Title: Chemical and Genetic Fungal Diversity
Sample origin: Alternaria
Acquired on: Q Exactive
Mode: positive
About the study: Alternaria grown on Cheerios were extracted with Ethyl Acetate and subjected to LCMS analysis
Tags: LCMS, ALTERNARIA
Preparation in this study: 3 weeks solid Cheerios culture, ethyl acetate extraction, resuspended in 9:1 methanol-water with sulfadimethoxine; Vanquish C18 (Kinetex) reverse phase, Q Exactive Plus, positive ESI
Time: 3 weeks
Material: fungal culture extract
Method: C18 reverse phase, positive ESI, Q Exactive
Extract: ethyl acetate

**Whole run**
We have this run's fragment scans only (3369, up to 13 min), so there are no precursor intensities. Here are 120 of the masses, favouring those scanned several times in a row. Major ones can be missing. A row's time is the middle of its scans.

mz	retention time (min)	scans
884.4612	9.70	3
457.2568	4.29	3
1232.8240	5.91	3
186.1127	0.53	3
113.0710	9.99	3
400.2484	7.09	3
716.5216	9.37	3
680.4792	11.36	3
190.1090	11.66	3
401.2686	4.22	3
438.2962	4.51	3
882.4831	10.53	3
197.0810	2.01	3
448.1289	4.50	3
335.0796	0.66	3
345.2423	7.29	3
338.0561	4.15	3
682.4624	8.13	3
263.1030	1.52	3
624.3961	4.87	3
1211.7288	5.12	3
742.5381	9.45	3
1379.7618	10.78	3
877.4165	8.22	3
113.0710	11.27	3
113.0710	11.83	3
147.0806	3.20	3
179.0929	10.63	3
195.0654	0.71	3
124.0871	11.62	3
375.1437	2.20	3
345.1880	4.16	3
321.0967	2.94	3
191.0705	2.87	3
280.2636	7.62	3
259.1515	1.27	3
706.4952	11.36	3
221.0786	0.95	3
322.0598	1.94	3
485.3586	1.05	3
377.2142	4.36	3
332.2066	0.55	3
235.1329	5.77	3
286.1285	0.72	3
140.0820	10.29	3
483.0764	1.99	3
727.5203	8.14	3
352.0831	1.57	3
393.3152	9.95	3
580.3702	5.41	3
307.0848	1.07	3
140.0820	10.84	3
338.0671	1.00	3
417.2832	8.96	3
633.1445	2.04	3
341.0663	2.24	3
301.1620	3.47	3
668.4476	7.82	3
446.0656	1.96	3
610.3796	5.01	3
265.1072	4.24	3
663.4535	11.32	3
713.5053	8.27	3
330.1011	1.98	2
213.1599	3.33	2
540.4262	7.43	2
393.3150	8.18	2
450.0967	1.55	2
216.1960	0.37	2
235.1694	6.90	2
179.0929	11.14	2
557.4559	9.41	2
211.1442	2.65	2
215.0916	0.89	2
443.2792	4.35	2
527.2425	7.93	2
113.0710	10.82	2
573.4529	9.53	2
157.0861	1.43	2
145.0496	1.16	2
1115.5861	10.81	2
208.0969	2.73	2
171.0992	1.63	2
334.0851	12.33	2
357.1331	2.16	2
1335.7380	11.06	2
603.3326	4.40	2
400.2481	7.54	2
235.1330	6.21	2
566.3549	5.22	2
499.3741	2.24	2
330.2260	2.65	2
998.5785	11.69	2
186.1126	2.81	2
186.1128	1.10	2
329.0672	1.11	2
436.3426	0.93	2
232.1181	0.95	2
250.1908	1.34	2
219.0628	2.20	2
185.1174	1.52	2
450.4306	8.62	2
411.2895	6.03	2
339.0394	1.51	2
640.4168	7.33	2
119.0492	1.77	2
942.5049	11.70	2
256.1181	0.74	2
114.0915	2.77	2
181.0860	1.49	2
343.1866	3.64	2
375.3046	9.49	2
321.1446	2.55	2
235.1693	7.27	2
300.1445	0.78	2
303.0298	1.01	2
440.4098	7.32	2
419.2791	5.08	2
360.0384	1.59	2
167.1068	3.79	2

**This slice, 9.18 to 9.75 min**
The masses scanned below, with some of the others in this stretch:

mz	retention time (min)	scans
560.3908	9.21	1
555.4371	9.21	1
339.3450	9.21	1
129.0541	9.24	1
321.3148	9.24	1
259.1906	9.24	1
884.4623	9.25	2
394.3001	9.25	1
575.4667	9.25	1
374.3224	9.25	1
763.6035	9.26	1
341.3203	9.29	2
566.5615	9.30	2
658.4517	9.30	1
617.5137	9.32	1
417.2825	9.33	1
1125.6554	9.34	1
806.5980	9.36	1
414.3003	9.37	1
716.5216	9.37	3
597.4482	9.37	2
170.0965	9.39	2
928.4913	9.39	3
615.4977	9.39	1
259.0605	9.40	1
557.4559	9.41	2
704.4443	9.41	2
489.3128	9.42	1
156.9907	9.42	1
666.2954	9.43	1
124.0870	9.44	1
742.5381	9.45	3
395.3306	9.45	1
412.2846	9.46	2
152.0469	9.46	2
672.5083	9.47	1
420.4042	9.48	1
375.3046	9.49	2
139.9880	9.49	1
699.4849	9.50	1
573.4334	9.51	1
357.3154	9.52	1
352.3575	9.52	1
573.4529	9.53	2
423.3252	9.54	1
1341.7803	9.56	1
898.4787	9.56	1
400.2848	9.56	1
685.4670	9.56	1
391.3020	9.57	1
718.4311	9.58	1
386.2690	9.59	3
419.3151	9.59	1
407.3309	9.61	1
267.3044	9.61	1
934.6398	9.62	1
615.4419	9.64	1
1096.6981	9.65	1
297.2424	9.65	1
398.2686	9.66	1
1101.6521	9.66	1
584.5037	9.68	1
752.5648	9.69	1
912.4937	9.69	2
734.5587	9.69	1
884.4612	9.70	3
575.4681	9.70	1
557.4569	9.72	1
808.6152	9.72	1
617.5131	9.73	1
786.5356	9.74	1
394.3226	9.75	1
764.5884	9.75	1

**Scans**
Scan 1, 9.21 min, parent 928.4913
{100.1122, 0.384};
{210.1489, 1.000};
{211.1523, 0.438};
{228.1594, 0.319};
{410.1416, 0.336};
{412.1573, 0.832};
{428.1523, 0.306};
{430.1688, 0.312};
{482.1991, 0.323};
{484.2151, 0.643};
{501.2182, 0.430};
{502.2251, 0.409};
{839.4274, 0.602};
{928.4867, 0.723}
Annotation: By mass alone: 100.1122 C6H14N+.

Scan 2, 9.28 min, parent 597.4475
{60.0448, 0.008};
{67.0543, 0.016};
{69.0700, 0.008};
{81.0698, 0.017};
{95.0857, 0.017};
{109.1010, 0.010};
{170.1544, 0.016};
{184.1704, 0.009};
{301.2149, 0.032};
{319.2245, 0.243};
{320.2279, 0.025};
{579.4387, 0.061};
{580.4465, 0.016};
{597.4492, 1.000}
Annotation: Ion C36H62NaO5+, likely [M+Na]+ of C36H62O5; structure open. Confidence 0.70.
Fragment ions: 67.0543: C5H7+; 81.0698: C6H9+; 95.0857: C7H11+; 109.1010: C8H13+; 301.2149: C18H30NaO2+; 319.2245: C18H32NaO3+; 579.4387: C36H60NaO4+ (H2O lost); 597.4492: C36H62NaO5+ precursor

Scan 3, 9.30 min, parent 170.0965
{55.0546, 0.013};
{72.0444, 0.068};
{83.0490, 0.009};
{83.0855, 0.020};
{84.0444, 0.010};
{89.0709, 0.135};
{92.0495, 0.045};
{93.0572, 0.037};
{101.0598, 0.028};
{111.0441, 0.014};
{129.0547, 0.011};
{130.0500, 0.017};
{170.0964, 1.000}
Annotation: The ion is C12H12N+.

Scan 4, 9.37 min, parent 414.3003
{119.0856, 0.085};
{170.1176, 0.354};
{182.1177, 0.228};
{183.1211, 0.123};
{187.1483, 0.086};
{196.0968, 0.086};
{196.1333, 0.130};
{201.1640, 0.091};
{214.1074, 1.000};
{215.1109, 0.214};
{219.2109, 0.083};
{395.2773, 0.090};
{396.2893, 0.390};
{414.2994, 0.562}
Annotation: Ion C26H40NO3+, likely [M+H]+ of C26H39NO3; structure open.

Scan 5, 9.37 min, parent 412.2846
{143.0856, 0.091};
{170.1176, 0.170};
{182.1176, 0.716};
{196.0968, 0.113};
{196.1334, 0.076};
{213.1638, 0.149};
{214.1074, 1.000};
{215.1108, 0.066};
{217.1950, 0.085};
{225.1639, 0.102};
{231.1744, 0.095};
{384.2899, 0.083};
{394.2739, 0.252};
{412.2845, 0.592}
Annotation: The ion is C26H38NO3+. Confidence 0.99. Class: Prenol lipids.
Fragment ions: 143.0856: C11H11+; 170.1176: C9H16NO2+; 182.1176: C10H16NO2+; 196.0968: C10H14NO3+; 196.1334: C11H18NO2+; 213.1638: C16H21+; 217.1950: C16H25+; 225.1639: C17H21+; 231.1744: C16H23O+; 384.2899: C25H38NO2+ (CO lost); 394.2739: C26H36NO2+ (H2O lost); 412.2845: C26H38NO3+ precursor

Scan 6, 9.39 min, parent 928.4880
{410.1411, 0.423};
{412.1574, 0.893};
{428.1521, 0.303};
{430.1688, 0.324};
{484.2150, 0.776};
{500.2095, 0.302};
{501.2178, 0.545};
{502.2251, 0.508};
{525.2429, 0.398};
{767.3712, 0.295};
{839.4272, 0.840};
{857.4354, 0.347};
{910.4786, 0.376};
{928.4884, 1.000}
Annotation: Mass differences fit H2O to 910.4786.

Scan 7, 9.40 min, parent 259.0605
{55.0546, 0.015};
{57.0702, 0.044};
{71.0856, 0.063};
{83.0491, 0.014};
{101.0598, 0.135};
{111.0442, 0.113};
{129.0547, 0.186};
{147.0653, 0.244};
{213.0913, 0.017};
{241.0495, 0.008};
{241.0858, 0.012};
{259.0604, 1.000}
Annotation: Best ion formula, uncertain: C14H11O5+.

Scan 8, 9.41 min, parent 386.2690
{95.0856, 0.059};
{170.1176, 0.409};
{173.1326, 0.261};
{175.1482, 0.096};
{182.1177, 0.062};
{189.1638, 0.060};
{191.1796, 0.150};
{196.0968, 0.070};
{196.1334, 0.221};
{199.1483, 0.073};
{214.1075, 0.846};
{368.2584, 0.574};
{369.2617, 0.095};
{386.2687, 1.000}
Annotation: Ion C24H36NO3+, likely [M+H]+ of C24H35NO3; structure open. Confidence 0.92.
Fragment ions: 95.0856: C7H11+; 170.1176: C9H16NO2+; 173.1326: C13H17+; 175.1482: C13H19+; 182.1177: C10H16NO2+; 189.1638: C14H21+; 191.1796: C14H23+; 196.0968: C10H14NO3+; 196.1334: C11H18NO2+; 199.1483: C15H19+; 368.2584: C24H34NO2+ (H2O lost); 386.2687: C24H36NO3+ precursor

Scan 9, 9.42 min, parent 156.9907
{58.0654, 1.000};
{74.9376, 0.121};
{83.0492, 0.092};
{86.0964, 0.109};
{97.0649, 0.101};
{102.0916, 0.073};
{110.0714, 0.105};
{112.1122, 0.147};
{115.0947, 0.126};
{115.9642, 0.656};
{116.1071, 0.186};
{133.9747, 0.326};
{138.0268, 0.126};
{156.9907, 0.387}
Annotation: Unassigned.

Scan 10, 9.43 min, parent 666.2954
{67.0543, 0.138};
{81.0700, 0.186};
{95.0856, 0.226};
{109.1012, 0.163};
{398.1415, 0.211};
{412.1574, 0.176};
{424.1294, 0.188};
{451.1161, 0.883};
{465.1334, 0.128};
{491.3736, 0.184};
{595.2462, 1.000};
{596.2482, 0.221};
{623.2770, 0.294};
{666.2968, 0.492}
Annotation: By mass alone: 109.1012 C8H13+, 95.0856 C7H11+, 81.0700 C6H9+, 67.0543 C5H7+. Candidate ion formulas, none certain: C29H48NO16+, score 0.43.

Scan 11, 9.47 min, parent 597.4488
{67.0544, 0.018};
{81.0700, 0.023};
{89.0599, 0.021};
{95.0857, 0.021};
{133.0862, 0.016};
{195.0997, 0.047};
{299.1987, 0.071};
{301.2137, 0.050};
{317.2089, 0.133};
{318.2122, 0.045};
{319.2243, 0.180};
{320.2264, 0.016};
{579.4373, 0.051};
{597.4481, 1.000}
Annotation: Ion C36H62NaO5+, likely [M+Na]+ of C36H62O5; structure open. Confidence 0.80.
Fragment ions: 67.0544: C5H7+; 81.0700: C6H9+; 95.0857: C7H11+; 195.0997: C9H16NaO3+; 299.1987: C18H28NaO2+; 301.2137: C18H30NaO2+; 317.2089: C18H30NaO3+; 319.2243: C18H32NaO3+; 579.4373: C36H60NaO4+ (H2O lost); 597.4481: C36H62NaO5+ precursor

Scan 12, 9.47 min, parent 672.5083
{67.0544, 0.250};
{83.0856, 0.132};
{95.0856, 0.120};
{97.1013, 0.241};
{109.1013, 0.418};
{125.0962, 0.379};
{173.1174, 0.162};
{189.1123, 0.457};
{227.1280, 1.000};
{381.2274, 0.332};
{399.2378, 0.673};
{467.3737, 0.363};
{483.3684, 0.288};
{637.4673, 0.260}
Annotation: Best ion formula, uncertain: C37H70NO9+.
Fragment ions: 67.0544: C5H7+; 83.0856: C6H11+; 95.0856: C7H11+; 97.1013: C7H13+; 109.1013: C8H13+; 125.0962: C8H13O+; 173.1174: C9H17O3+; 189.1123: C9H17O4+; 227.1280: C12H19O4+; 399.2378: C21H35O7+; 467.3737: C28H51O5+; 483.3684: C28H51O6+; 637.4673: C37H65O8+ (H2O + NH3 lost)

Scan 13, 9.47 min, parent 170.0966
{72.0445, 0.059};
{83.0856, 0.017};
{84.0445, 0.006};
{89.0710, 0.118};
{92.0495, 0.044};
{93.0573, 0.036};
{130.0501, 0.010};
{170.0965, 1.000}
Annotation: The ion is C12H12N+.

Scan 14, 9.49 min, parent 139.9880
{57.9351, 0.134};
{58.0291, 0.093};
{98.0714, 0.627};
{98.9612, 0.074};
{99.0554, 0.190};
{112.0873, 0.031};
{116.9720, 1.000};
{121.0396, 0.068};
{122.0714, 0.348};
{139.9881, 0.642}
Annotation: No annotation.

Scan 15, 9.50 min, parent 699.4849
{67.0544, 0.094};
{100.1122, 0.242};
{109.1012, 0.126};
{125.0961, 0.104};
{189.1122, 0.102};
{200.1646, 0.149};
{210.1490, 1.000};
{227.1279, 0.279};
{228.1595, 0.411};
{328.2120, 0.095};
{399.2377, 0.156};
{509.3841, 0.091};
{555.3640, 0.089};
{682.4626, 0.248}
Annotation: By mass alone: 125.0961 C8H13O+, 109.1012 C8H13+, 100.1122 C6H14N+, 67.0544 C5H7+.

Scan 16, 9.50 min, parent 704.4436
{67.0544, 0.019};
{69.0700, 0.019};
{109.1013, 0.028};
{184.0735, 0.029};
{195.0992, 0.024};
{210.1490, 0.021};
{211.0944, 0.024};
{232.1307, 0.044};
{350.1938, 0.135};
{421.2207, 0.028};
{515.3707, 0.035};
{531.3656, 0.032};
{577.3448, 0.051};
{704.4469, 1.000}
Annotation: Ion C36H63N3NaO9+, likely [M+Na]+ of C36H63N3O9; structure open. A better scan would help confirm this. Confidence 0.82.
Fragment ions: 67.0544: C5H7+; 69.0700: C5H9+; 109.1013: C8H13+; 195.0992: C9H16NaO3+; 210.1490: C12H20NO2+; 211.0944: C9H16NaO4+; 232.1307: C12H19NNaO2+; 350.1938: C17H29NNaO5+; 577.3448: C29H50N2NaO8+; 704.4469: C36H63N3NaO9+ precursor
Candidates for C36H63N3O9 [M+Na]+, with the chance of each: Enniatin A, CCC(C)C1C(=O)OC(C(C)C)C(=O)N(C)C(C(C)CC)C(=O)OC(C(C)C)C(=O)N(C)C(C(C)CC)C(=O)OC(C(C)C)C(=O)N1C, p=11%; Enniatin C, CC(C)CC1C(=O)OC(C(C)C)C(=O)N(C)C(CC(C)C)C(=O)OC(C(C)C)C(=O)N(C)C(CC(C)C)C(=O)OC(C(C)C)C(=O)N1C, p=3%; other, p=86%

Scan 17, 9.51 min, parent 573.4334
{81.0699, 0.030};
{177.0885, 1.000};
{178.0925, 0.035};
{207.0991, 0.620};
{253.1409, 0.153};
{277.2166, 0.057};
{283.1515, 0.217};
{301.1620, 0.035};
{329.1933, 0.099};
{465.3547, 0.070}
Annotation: No confident match or formula.

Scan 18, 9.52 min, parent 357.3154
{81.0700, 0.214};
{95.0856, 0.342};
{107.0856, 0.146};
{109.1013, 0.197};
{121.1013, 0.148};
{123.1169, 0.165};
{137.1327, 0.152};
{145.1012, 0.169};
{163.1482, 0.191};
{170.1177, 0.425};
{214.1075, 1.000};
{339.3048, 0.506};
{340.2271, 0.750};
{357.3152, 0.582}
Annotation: Ion C25H41O+, likely [M+H]+ of C25H40O; structure open. Confidence 0.75.
Fragment ions: 81.0700: C6H9+; 95.0856: C7H11+; 107.0856: C8H11+; 109.1013: C8H13+; 121.1013: C9H13+; 123.1169: C9H15+; 137.1327: C10H17+; 145.1012: C11H13+; 163.1482: C12H19+; 339.3048: C25H39+ (H2O lost); 357.3152: C25H41O+ precursor

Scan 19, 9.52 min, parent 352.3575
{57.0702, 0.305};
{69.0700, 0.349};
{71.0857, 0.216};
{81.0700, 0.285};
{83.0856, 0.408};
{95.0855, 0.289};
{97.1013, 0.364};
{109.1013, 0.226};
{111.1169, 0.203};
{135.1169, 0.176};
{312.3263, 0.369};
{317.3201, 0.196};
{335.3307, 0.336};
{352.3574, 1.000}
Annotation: Ion C23H46NO+, likely [M+H]+ of C23H45NO; structure open. Confidence 0.92.
Fragment ions: 57.0702: C4H9+; 69.0700: C5H9+; 71.0857: C5H11+; 81.0700: C6H9+; 83.0856: C6H11+; 95.0855: C7H11+; 97.1013: C7H13+; 109.1013: C8H13+; 111.1169: C8H15+; 135.1169: C10H15+; 312.3263: C20H42NO+ (C3H4 lost); 317.3201: C23H41+ (H2O + NH3 lost); 335.3307: C23H43O+ (NH3 lost); 352.3574: C23H46NO+ precursor

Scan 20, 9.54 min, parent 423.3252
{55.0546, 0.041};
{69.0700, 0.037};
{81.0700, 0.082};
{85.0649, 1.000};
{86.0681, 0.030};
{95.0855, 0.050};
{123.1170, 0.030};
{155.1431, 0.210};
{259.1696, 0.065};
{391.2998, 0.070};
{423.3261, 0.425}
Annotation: Best ion formula, uncertain: C29H43O2+. Confidence 0.72.
Fragment ions: 55.0546: C4H7+; 81.0700: C6H9+; 85.0649: C5H9O+; 95.0855: C7H11+; 155.1431: C10H19O+; 259.1696: C17H23O2+; 391.2998: C28H39O+ (CH4O lost); 423.3261: C29H43O2+ precursor

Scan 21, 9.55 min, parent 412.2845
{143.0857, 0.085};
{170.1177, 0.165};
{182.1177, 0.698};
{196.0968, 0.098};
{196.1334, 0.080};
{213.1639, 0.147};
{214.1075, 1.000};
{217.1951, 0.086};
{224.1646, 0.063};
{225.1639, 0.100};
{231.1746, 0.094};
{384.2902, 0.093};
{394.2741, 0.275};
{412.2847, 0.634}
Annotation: The ion is C26H38NO3+. Confidence 0.99. Class: Prenol lipids.
Fragment ions: 143.0857: C11H11+; 170.1177: C9H16NO2+; 182.1177: C10H16NO2+; 196.0968: C10H14NO3+; 196.1334: C11H18NO2+; 213.1639: C16H21+; 217.1951: C16H25+; 224.1646: C13H22NO2+; 225.1639: C17H21+; 231.1746: C16H23O+; 384.2902: C25H38NO2+ (CO lost); 394.2741: C26H36NO2+ (H2O lost); 412.2847: C26H38NO3+ precursor

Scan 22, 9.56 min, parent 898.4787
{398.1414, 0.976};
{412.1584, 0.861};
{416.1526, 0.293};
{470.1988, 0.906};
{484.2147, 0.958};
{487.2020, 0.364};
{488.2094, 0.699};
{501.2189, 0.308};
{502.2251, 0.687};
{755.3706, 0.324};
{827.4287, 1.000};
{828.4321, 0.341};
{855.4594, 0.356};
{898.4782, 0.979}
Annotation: Not annotated.

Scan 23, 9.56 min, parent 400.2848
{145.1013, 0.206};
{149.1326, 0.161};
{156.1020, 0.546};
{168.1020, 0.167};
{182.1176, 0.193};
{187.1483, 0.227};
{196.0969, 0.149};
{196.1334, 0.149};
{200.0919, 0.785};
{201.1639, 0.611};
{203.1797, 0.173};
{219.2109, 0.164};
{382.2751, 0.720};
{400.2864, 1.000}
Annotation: Ion C25H38NO3+, likely [M+H]+ of C25H37NO3; structure open. Confidence 0.92.
Fragment ions: 145.1013: C11H13+; 149.1326: C11H17+; 156.1020: C8H14NO2+; 168.1020: C9H14NO2+; 182.1176: C10H16NO2+; 187.1483: C14H19+; 196.0969: C10H14NO3+; 196.1334: C11H18NO2+; 201.1639: C15H21+; 203.1797: C15H23+; 219.2109: C16H27+; 382.2751: C25H36NO2+ (H2O lost); 400.2864: C25H38NO3+ precursor
Candidates for C25H37NO3 [M+H]+, with the chance of each: CC=C(C)C1C(C)=CC2CCCC(C)C2C1C(=O)C1=C(O)C(C(C)C)N(C)C1=O, p=42%; CC=C(C)C1C(C)=CC2CCCC(C)C2C1C(O)=C1C(=O)NC(C(C)CC)C1=O (in silico), p=4%; other, p=54%

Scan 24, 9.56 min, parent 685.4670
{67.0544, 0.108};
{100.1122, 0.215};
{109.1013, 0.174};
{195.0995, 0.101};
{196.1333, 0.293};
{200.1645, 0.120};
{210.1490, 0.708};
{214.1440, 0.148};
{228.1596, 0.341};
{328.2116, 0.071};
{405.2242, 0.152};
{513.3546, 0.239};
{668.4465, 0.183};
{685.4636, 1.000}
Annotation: Best ion formula, uncertain: C39H66NaO8+.

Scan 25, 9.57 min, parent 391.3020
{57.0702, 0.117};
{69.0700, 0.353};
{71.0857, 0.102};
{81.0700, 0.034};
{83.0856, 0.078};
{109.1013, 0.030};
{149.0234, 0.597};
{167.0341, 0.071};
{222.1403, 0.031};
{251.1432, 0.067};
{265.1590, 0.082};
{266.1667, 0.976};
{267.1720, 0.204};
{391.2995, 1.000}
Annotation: By mass alone: 83.0856 C6H11+, 71.0857 C5H11+, 69.0700 C5H9+, 57.0702 C4H9+.

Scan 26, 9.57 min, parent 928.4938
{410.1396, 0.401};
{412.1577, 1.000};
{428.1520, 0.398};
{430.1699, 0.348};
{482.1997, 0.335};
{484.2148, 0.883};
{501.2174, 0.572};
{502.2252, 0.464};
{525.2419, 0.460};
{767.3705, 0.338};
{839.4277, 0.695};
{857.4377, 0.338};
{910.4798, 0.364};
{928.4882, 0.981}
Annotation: No confident match or formula.

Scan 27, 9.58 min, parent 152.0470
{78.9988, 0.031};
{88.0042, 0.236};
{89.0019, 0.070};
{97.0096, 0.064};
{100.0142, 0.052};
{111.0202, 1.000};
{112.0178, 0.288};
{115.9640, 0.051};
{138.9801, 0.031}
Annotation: Candidate ion formulas, none certain: C9H7NNa+, score 0.14.

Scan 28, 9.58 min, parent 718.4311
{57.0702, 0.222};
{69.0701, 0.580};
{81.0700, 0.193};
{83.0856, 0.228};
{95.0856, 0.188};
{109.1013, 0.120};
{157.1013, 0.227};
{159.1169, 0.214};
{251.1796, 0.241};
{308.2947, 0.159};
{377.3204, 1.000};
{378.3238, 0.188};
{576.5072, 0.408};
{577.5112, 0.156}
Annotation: By mass alone: 159.1169 C12H15+, 157.1013 C12H13+, 109.1013 C8H13+, 95.0856 C7H11+, 83.0856 C6H11+, 81.0700 C6H9+, 69.0701 C5H9+, 57.0702 C4H9+.

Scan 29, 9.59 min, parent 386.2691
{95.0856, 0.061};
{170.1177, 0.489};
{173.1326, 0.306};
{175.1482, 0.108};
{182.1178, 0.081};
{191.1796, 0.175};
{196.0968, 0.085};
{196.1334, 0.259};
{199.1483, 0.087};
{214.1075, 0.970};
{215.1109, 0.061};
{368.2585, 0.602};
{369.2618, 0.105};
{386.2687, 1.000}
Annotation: Ion C24H36NO3+, likely [M+H]+ of C24H35NO3; structure open. Confidence 0.92.
Fragment ions: 95.0856: C7H11+; 170.1177: C9H16NO2+; 173.1326: C13H17+; 175.1482: C13H19+; 182.1178: C10H16NO2+; 191.1796: C14H23+; 196.0968: C10H14NO3+; 196.1334: C11H18NO2+; 199.1483: C15H19+; 368.2585: C24H34NO2+ (H2O lost); 386.2687: C24H36NO3+ precursor

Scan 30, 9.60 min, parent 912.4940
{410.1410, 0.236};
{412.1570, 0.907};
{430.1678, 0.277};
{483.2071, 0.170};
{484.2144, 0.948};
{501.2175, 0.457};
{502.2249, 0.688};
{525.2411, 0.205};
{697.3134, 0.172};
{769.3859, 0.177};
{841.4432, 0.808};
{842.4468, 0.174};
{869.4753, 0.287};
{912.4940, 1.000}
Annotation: No annotation.

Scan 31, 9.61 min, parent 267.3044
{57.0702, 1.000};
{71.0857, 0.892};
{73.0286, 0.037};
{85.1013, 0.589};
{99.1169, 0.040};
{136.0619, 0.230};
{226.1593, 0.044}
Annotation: The ion is C19H39+. Confidence 0.95.
Fragment ions: 57.0702: C4H9+; 71.0857: C5H11+; 85.1013: C6H13+; 99.1169: C7H15+

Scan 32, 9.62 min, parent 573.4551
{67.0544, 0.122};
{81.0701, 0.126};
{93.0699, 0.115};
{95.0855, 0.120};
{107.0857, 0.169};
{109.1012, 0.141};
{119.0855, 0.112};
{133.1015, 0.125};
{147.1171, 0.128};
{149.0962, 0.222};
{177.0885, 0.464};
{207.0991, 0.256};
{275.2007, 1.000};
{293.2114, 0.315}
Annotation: By mass alone: 149.0962 C10H13O+, 147.1171 C11H15+, 133.1015 C10H13+, 119.0855 C9H11+, 109.1012 C8H13+, 107.0857 C8H11+, 95.0855 C7H11+, 93.0699 C7H9+, 81.0701 C6H9+, 67.0544 C5H7+.

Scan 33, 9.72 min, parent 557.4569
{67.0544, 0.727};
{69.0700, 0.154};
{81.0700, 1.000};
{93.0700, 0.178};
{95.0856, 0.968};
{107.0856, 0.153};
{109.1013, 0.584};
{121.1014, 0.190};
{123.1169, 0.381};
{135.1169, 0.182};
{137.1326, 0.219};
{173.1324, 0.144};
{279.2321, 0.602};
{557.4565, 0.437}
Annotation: The ion is C36H61O4+. Confidence 1.00. Class: Fatty Acyls.
Fragment ions: 67.0544: C5H7+; 69.0700: C5H9+; 81.0700: C6H9+; 93.0700: C7H9+; 95.0856: C7H11+; 107.0856: C8H11+; 109.1013: C8H13+; 121.1014: C9H13+; 123.1169: C9H15+; 135.1169: C10H15+; 137.1326: C10H17+; 173.1324: C13H17+; 279.2321: C18H31O2+; 557.4565: C36H61O4+ precursor

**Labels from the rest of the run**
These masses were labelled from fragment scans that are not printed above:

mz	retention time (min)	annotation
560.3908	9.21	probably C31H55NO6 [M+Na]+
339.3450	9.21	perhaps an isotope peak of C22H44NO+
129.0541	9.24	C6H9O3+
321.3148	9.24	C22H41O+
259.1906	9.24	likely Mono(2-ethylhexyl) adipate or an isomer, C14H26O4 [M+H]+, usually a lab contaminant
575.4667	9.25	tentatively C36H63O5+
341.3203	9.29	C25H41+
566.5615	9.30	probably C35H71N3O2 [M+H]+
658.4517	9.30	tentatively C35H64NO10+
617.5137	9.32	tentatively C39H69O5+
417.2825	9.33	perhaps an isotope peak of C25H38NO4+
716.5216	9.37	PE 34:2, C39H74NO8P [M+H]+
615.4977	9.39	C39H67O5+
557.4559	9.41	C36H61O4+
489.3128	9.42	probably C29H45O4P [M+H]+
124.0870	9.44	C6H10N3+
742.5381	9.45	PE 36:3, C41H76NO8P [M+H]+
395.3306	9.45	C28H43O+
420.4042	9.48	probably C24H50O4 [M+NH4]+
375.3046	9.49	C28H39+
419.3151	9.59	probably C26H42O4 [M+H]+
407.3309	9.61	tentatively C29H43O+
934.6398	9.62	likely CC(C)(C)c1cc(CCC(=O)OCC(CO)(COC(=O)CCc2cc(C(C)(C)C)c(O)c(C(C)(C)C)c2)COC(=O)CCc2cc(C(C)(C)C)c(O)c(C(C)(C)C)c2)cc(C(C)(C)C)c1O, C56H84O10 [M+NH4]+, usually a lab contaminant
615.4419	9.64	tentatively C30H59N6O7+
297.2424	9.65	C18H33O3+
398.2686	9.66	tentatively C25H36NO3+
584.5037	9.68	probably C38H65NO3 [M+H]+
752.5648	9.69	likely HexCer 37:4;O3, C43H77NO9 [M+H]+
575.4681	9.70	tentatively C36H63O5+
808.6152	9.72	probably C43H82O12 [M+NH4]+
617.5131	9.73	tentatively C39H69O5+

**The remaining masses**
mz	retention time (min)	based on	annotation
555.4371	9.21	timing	probably [M+NH4]+ of the molecule that gives 560.3908 (C31H55NO6)
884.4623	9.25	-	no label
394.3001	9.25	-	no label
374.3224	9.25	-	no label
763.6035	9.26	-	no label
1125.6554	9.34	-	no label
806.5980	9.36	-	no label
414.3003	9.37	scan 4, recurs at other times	probably C26H39NO3 [M+H]+ (perhaps background, or a peak's tail)
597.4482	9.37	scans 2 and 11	probably C36H62O5 [M+Na]+
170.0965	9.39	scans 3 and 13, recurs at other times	probably C12H12N+ (perhaps background, or a peak's tail)
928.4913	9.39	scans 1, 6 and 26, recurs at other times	no label (perhaps background, or a peak's tail)
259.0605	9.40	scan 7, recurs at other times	tentatively C14H11O5+ (perhaps background, or a peak's tail)
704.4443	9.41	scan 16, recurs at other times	probably C36H63N3O9 [M+Na]+ (perhaps background, or a peak's tail)
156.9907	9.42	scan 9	no label
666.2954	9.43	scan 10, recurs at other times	no label (perhaps background, or a peak's tail)
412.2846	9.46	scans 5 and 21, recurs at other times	C26H38NO3+ (perhaps background, or a peak's tail)
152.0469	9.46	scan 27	no label
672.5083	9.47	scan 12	tentatively C37H70NO9+
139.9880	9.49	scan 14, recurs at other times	no label (perhaps background, or a peak's tail)
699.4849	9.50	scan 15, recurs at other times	no label (perhaps background, or a peak's tail)
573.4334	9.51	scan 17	no label
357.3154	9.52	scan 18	probably C25H40O [M+H]+
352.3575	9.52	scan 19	probably C23H45NO [M+H]+
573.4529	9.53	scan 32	no label
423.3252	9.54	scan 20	tentatively C29H43O2+
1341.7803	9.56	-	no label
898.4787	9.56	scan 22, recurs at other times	no label (perhaps background, or a peak's tail)
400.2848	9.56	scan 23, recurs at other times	probably C25H37NO3 [M+H]+ (perhaps background, or a peak's tail)
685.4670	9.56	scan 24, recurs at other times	tentatively C39H66NaO8+ (perhaps background, or a peak's tail)
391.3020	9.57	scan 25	no label
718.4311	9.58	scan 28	no label
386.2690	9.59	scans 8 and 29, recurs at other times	probably C24H35NO3 [M+H]+ (perhaps background, or a peak's tail)
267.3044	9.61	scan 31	C19H39+
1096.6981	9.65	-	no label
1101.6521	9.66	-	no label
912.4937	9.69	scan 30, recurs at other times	no label (perhaps background, or a peak's tail)
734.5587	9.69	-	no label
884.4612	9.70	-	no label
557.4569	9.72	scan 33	C36H61O4+
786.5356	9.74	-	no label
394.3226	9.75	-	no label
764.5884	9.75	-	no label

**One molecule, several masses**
- At 9.21 min, 2 masses probably come from one molecule, C31H55NO6: 560.3908 [M+Na]+ and 555.4371 [M+NH4]+.